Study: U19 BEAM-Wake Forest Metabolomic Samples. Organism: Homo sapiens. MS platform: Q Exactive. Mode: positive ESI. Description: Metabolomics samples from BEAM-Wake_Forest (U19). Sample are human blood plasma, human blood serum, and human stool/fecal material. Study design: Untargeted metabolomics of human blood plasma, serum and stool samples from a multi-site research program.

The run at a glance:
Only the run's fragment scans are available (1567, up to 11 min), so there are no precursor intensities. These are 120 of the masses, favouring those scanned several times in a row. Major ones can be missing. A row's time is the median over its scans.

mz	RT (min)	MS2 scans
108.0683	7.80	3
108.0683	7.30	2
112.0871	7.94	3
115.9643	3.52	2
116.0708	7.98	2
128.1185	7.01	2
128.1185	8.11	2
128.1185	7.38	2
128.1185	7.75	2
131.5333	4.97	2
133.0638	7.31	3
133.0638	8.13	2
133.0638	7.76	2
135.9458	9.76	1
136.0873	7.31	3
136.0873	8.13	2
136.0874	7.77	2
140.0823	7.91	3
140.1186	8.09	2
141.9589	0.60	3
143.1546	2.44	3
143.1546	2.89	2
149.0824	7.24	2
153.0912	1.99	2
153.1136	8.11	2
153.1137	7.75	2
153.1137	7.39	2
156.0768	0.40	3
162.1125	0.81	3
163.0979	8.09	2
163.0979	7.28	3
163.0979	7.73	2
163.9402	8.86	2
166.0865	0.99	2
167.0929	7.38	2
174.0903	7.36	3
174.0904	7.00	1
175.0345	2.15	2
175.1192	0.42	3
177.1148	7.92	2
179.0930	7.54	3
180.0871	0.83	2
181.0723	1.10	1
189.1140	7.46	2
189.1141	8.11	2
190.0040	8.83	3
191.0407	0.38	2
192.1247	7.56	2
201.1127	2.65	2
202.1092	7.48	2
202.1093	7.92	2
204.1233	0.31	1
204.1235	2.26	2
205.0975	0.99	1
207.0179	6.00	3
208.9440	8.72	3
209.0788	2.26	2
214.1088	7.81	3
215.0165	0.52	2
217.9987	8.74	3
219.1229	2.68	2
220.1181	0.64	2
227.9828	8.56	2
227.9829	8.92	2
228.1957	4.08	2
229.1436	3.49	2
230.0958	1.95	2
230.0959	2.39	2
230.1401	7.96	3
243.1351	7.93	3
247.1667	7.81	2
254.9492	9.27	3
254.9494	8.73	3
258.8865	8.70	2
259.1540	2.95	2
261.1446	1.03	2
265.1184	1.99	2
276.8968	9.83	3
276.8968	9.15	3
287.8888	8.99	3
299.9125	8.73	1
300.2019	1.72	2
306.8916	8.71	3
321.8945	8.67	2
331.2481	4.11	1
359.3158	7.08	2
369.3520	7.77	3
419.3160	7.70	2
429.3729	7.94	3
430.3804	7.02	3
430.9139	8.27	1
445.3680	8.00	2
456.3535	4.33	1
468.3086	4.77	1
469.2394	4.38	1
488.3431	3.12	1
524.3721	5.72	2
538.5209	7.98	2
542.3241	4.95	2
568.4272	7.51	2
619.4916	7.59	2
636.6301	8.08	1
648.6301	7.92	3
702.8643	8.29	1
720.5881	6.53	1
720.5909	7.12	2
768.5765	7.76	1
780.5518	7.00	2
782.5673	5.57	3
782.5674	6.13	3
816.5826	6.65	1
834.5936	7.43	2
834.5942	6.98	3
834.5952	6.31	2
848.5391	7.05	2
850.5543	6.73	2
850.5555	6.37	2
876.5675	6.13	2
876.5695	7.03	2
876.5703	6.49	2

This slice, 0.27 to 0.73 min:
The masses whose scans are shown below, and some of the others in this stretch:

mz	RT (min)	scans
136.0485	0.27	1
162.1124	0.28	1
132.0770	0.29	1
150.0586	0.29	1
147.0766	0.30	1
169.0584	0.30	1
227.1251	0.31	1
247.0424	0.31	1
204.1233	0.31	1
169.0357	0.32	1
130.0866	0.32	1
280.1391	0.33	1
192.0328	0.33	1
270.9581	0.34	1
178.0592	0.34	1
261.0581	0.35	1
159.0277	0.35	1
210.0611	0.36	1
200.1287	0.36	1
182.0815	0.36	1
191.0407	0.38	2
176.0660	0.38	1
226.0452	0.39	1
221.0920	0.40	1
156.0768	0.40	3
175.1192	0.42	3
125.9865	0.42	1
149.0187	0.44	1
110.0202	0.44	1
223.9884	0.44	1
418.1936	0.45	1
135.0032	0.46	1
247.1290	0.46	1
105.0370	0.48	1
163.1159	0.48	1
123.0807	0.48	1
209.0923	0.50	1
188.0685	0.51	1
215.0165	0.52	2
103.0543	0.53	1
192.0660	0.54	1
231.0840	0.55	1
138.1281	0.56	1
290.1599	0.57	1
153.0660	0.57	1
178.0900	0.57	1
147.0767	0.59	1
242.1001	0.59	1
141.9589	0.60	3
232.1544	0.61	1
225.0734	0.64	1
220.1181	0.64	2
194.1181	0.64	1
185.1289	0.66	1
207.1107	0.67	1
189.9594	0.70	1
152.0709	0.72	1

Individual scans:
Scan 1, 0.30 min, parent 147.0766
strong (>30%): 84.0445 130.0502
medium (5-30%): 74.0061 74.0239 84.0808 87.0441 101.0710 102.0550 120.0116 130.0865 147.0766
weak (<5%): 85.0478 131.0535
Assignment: [M+H]+ of Glutamine (C5H10N2O3); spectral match. N=C(O)CCC(N)C(=O)O. Compound class: Carboxylic acids and derivatives.
Fragment ions: 84.0445 C4H6NO+ (CH5NO2 lost); 101.0710 C4H9N2O+ (CH2O2 lost); 102.0550 C4H8NO2+ (CH3NO lost); 130.0502 C5H8NO3+ (NH3 lost); 147.0766 precursor

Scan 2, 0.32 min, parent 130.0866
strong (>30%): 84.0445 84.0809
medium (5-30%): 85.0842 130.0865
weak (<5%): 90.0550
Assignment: [M+H]+ of C6H11NO2; best candidate, uncertain: Pipecolic acid, O=C(O)C1CCCCN1. Likely class: Carboxylic acids and derivatives.
Fragment ions: 84.0445 C4H6NO+ (C2H6O lost); 84.0809 C5H10N+ (CH2O2 lost); 130.0865 precursor
Candidates for C6H11NO2 [M+H]+, with the chance of each: Pipecolic acid, O=C(O)C1CCCCN1 (69%); not listed (31%)

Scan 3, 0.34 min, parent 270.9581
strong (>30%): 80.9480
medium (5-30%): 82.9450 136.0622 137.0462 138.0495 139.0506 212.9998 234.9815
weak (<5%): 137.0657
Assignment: Likely inorganic or metal-containing ion.

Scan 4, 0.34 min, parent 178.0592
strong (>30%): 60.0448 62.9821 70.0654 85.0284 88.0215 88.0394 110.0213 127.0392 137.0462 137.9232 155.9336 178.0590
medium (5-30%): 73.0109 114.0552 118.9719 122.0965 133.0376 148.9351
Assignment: Mass differences fit CH3NO to 133.0376. Low-mass fragments fit 137.0462 C5H5N4O+, 127.0392 C6H7O3+, 114.0552 C5H8NO2+, 88.0394 C3H6NO2+, 85.0284 C4H5O2+, 70.0654 C4H8N+, 60.0448 C2H6NO+. Possible markers: 70.0654 (proline immonium).

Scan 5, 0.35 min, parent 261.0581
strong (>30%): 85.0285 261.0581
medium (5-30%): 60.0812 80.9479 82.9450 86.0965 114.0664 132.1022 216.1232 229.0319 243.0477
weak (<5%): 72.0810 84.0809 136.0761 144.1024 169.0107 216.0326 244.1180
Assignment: Mass differences fit H2O to 243.0477, CH4O to 229.0319. Low-mass fragments fit 114.0664 C4H8N3O+, 85.0285 C4H5O2+, 60.0812 C3H10N+. Possible markers: 85.0285 (the acylcarnitine marker).

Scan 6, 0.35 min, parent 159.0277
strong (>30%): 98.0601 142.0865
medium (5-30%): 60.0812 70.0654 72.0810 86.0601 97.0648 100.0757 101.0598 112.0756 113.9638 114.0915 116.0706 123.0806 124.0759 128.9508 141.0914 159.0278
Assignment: Best ion formula, uncertain: C5H4N4NaO+. Another ion of the same compound would help confirm this. Some main peaks are unassigned, so the spectrum may be mixed.

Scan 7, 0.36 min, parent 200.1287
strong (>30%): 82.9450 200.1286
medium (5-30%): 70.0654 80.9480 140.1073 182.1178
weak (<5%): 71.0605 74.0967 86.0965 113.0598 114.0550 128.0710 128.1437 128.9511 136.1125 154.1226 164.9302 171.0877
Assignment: Best ion formula, uncertain: C10H18NO3+. This scan alone may not settle the call.

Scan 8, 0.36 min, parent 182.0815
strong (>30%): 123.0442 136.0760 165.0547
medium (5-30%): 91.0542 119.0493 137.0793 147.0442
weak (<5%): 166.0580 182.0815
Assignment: Tyrosine, C9H11NO3, [M+H]+, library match (level 2). SMILES NC(Cc1ccc(O)cc1)C(=O)O.
Fragment ions: 91.0542 C7H7+ (C2H5NO3 lost); 119.0493 C8H7O+ (CH5NO2 lost); 123.0442 C7H7O2+ (C2H5NO lost); 136.0760 C8H10NO+ (CH2O2 lost); 147.0442 C9H7O2+ (H2O + NH3 lost); 165.0547 C9H9O3+ (NH3 lost); 182.0815 precursor

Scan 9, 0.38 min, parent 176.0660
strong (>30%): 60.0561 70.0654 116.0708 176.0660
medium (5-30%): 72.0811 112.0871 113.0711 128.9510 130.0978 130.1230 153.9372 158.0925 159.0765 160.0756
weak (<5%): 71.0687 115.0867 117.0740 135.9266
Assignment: Low-mass fragments fit 113.0711 C5H9N2O+.

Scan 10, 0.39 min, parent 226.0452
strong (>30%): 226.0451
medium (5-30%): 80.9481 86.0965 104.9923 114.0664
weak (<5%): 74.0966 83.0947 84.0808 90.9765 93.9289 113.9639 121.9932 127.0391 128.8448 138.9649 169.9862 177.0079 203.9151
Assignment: Comes out with scan 8, and together they fit one molecule, C9H11NO3, as [M+H]+ there and [M+2Na-H]+ here. From this scan alone: Likely inorganic or metal-containing ion. This scan alone may not settle the call.

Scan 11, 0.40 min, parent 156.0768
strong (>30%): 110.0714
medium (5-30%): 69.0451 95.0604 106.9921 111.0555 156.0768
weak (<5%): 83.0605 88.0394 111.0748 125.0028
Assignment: Likely histidine, NC(Cc1c[nH]cn1)C(=O)O (C6H9N3O2, [M+H]+). Likely class: Carboxylic acids and derivatives.
Fragment ions: 69.0451 C3H5N2+ (C3H5NO2 lost); 88.0394 C3H6NO2+ (C3H4N2 lost); 95.0604 C5H7N2+ (CH3NO2 lost); 110.0714 C5H8N3+ histidine immonium; 111.0555 C5H7N2O+ (CH3NO lost); 156.0768 precursor
Candidates for C6H9N3O2 [M+H]+, with the chance of each: histidine, NC(Cc1c[nH]cn1)C(=O)O (79%); not listed (21%)

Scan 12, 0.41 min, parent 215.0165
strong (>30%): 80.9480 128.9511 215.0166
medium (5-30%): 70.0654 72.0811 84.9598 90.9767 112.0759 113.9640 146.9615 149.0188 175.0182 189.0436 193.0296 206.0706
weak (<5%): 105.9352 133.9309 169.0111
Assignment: Unassigned.

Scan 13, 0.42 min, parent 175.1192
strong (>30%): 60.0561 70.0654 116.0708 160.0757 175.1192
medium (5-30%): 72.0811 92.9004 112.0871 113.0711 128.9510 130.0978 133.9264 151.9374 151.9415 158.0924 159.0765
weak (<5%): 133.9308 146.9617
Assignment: Composition C6H15N4O2+; not identified further. Likely class: Carboxylic acids and derivatives.
Fragment ions: 70.0654 C4H8N+ (C2H7N3O2 lost); 72.0811 C4H10N+ (C2H5N3O2 lost); 112.0871 C5H10N3+ (CH5NO2 lost); 113.0711 C5H9N2O+ (CH6N2O lost); 116.0708 C5H10NO2+ (CH5N3 lost); 130.0978 C5H12N3O+ (CH3NO lost); 158.0924 C6H12N3O2+ (NH3 lost); 175.1192 precursor

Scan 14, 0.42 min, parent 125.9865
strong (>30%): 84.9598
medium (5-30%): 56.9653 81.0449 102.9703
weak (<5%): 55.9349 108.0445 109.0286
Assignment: Probably not a sample metabolite as such: calcium adduct ion, CaC3H4NO2+.

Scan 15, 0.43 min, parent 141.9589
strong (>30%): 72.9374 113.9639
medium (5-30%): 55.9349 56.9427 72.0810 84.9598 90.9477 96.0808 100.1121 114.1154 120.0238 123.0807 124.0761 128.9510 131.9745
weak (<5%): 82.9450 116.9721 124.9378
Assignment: Likely inorganic or metal-containing ion.

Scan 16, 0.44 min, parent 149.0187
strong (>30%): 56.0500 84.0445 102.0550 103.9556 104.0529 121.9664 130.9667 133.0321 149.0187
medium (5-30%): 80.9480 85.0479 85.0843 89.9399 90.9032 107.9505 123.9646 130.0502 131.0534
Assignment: Not annotated.

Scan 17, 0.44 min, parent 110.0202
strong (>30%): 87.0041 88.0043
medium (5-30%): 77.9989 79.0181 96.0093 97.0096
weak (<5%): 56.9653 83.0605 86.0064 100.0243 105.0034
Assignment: Likely inorganic or metal-containing ion.

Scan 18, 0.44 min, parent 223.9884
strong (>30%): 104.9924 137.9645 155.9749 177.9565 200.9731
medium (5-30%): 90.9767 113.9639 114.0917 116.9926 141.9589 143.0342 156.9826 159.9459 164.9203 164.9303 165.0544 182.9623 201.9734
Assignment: Likely inorganic or metal-containing ion.

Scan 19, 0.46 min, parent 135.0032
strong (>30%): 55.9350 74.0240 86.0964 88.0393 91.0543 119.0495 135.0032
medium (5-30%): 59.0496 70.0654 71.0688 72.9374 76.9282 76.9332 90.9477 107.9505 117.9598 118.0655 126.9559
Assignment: Best ion formula, uncertain: C2H3N2O5+. Possibly formed in the source.

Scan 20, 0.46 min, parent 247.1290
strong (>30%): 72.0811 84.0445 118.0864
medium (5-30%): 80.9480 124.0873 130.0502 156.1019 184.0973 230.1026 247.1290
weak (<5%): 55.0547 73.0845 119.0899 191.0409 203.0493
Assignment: [M+H]+ of C10H18N2O5; best candidate, uncertain: gamma-glutamylvaline, CC(C)C(NC(=O)CCC(N)C(=O)O)C(=O)O. Likely class: Carboxylic acids and derivatives.
Fragment ions: 72.0811 C4H10N+ (C6H9NO5 lost); 84.0445 C4H6NO+ (C6H13NO4 lost); 118.0864 C5H12NO2+ (C5H7NO3 lost); 130.0502 C5H8NO3+ (C5H11NO2 lost); 156.1019 C8H14NO2+ (C2H5NO3 lost); 184.0973 C9H14NO3+ (CH5NO2 lost); 230.1026 C10H16NO5+ (NH3 lost); 247.1290 precursor
Candidates for C10H18N2O5 [M+H]+, with the chance of each: gamma-glutamylvaline, CC(C)C(NC(=O)CCC(N)C(=O)O)C(=O)O (70%); 2-amino-5-[[(1S)-1-carboxybutyl]amino]-5-oxopentanoic acid, CCCC(NC(=O)CCC(N)C(=O)O)C(=O)O (4%); not listed (26%)

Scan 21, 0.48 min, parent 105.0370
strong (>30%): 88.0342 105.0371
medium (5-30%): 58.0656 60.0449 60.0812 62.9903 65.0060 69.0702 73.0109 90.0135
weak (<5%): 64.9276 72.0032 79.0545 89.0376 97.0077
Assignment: Best ion formula, uncertain: C4H9OS+.
Fragment ions: 62.9903 CH3OS+ (C3H6 lost); 65.0060 CH5OS+ (C3H4 lost); 73.0109 C3H5S+ (CH4O lost); 105.0371 precursor
Candidates for C4H9OS [M]+, with the chance of each: CC=C[S+](C)O (in silico) (15%); not listed (85%)

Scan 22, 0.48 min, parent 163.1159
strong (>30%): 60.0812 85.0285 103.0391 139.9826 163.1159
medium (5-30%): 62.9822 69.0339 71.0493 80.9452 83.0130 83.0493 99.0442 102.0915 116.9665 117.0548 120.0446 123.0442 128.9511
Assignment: Composition C7H16NO3+; not identified further. The selected precursor is its M+1 isotope peak.

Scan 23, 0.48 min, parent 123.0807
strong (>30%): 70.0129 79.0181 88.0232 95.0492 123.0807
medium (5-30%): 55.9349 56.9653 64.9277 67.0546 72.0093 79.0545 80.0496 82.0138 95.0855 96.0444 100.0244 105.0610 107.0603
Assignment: Ion C8H11O+, likely [M+H]+ of C8H10O; structure open.

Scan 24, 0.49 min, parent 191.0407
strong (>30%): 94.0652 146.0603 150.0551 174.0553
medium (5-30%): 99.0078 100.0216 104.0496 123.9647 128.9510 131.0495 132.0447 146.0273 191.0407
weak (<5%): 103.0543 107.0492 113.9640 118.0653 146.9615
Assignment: Comes out with scan 1, and the two masses fit one molecule, C5H10N2O3, as [M+H]+ there and [M+2Na-H]+ here. Going by this scan only: Likely inorganic or metal-containing ion. This scan alone may not settle the call.

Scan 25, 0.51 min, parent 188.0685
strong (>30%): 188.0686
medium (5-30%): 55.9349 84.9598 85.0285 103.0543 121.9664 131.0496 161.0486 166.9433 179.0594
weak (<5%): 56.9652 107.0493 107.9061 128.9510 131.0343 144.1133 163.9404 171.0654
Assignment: Composition C9H11NNaO2+; not identified further. Another ion of the same compound would help confirm this.

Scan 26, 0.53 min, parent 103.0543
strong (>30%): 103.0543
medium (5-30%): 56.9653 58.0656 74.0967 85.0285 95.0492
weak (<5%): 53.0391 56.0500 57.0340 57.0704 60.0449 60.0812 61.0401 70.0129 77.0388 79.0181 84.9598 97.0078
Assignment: Best ion formula, uncertain: C8H7+. Another ion of the same compound would help confirm this.

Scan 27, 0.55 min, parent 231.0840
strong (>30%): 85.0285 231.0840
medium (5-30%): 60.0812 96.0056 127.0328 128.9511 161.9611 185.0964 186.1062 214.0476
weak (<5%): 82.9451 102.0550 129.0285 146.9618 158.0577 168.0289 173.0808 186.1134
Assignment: Best ion formula, uncertain: C8H16NaO6+. This scan alone may not settle the call.

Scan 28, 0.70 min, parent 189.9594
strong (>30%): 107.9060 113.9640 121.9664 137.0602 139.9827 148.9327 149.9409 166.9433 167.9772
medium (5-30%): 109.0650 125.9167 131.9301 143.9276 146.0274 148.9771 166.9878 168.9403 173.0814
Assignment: Likely inorganic or metal-containing ion.

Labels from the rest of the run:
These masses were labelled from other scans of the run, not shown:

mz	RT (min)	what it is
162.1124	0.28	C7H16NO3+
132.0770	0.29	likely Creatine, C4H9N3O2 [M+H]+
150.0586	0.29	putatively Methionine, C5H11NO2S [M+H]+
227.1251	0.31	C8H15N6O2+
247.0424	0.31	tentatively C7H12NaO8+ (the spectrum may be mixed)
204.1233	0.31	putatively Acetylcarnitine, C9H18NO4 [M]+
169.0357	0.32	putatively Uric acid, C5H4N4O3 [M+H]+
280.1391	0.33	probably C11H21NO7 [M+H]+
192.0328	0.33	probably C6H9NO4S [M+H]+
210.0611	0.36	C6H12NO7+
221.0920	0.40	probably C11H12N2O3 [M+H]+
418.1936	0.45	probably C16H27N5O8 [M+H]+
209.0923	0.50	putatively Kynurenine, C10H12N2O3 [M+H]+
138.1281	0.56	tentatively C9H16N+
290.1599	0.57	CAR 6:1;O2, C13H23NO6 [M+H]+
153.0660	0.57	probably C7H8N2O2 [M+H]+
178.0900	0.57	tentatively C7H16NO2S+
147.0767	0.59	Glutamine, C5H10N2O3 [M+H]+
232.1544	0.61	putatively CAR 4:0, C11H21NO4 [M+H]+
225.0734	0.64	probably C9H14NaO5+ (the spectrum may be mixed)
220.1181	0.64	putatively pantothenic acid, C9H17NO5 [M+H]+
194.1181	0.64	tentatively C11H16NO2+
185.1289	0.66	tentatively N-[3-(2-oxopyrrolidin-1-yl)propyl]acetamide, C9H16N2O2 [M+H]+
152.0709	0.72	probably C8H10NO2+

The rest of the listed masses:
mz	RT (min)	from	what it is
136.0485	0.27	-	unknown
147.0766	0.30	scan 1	putatively Glutamine, C5H10N2O3 [M+H]+
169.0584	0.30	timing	probably [M+Na]+ of the molecule that gives 147.0766 (putatively Glutamine)
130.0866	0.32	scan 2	tentatively Pipecolic acid, C6H11NO2 [M+H]+
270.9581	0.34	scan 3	probably an inorganic or metal-containing ion
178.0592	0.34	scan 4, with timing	probably [M+Na]+ of the molecule that gives 156.0768 (likely histidine)
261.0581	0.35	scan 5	unknown
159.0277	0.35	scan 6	tentatively C5H4N4NaO+ (the spectrum may be mixed)
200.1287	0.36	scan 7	tentatively C10H18NO3+
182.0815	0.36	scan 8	putatively Tyrosine, C9H11NO3 [M+H]+
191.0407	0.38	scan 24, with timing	probably [M+2Na-H]+ of the molecule that gives 147.0766 (putatively Glutamine)
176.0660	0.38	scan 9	unknown
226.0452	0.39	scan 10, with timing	probably [M+2Na-H]+ of the molecule that gives 182.0815 (putatively Tyrosine)
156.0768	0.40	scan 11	likely histidine, C6H9N3O2 [M+H]+
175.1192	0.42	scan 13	C6H15N4O2+
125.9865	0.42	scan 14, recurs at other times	probably a calcium adduct ion (perhaps background, or a peak's tail)
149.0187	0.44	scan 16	unknown
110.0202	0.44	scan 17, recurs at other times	probably an inorganic or metal-containing ion (perhaps background, or a peak's tail)
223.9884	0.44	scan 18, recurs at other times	probably an inorganic or metal-containing ion (perhaps background, or a peak's tail)
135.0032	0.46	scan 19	tentatively C2H3N2O5+
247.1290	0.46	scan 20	tentatively gamma-glutamylvaline, C10H18N2O5 [M+H]+
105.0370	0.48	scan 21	tentatively C4H9OS+
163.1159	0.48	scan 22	perhaps an isotope peak of C7H16NO3+
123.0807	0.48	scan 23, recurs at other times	probably C8H10O [M+H]+ (perhaps background, or a peak's tail)
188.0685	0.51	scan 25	probably C9H11NNaO2+
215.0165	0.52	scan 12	unknown
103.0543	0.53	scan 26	tentatively C8H7+
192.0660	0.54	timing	probably [M+H-NH3]+ of the molecule that gives 209.0923 (putatively Kynurenine)
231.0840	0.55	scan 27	tentatively C8H16NaO6+
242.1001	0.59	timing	probably [M+Na]+ of the molecule that gives 220.1181 (putatively pantothenic acid)
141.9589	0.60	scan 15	probably an inorganic or metal-containing ion
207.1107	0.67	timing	probably [M+Na]+ of the molecule that gives 185.1289 (tentatively N-[3-(2-oxopyrrolidin-1-yl)propyl]acetamide)
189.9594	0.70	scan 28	probably an inorganic or metal-containing ion

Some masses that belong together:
- At 0.30 min, 3 masses probably come from one molecule, putatively Glutamine (C5H10N2O3): 147.0766 [M+H]+, 169.0584 [M+Na]+ and 191.0407 [M+2Na-H]+.
- At 0.36 min, 2 masses probably come from one molecule, putatively Tyrosine (C9H11NO3): 182.0815 [M+H]+ and 226.0452 [M+2Na-H]+.
- At 0.40 min, 2 masses probably come from one molecule, likely histidine (C6H9N3O2): 156.0768 [M+H]+ and 178.0592 [M+Na]+.
- At 0.50 min, 2 masses probably come from one molecule, putatively Kynurenine (C10H12N2O3): 209.0923 [M+H]+ and 192.0660 [M+H-NH3]+.
- At 0.64 min, 2 masses probably come from one molecule, putatively pantothenic acid (C9H17NO5): 220.1181 [M+H]+ and 242.1001 [M+Na]+.
- At 0.66 min, 2 masses probably come from one molecule, tentatively N-[3-(2-oxopyrrolidin-1-yl)propyl]acetamide (C9H16N2O2): 185.1289 [M+H]+ and 207.1107 [M+Na]+.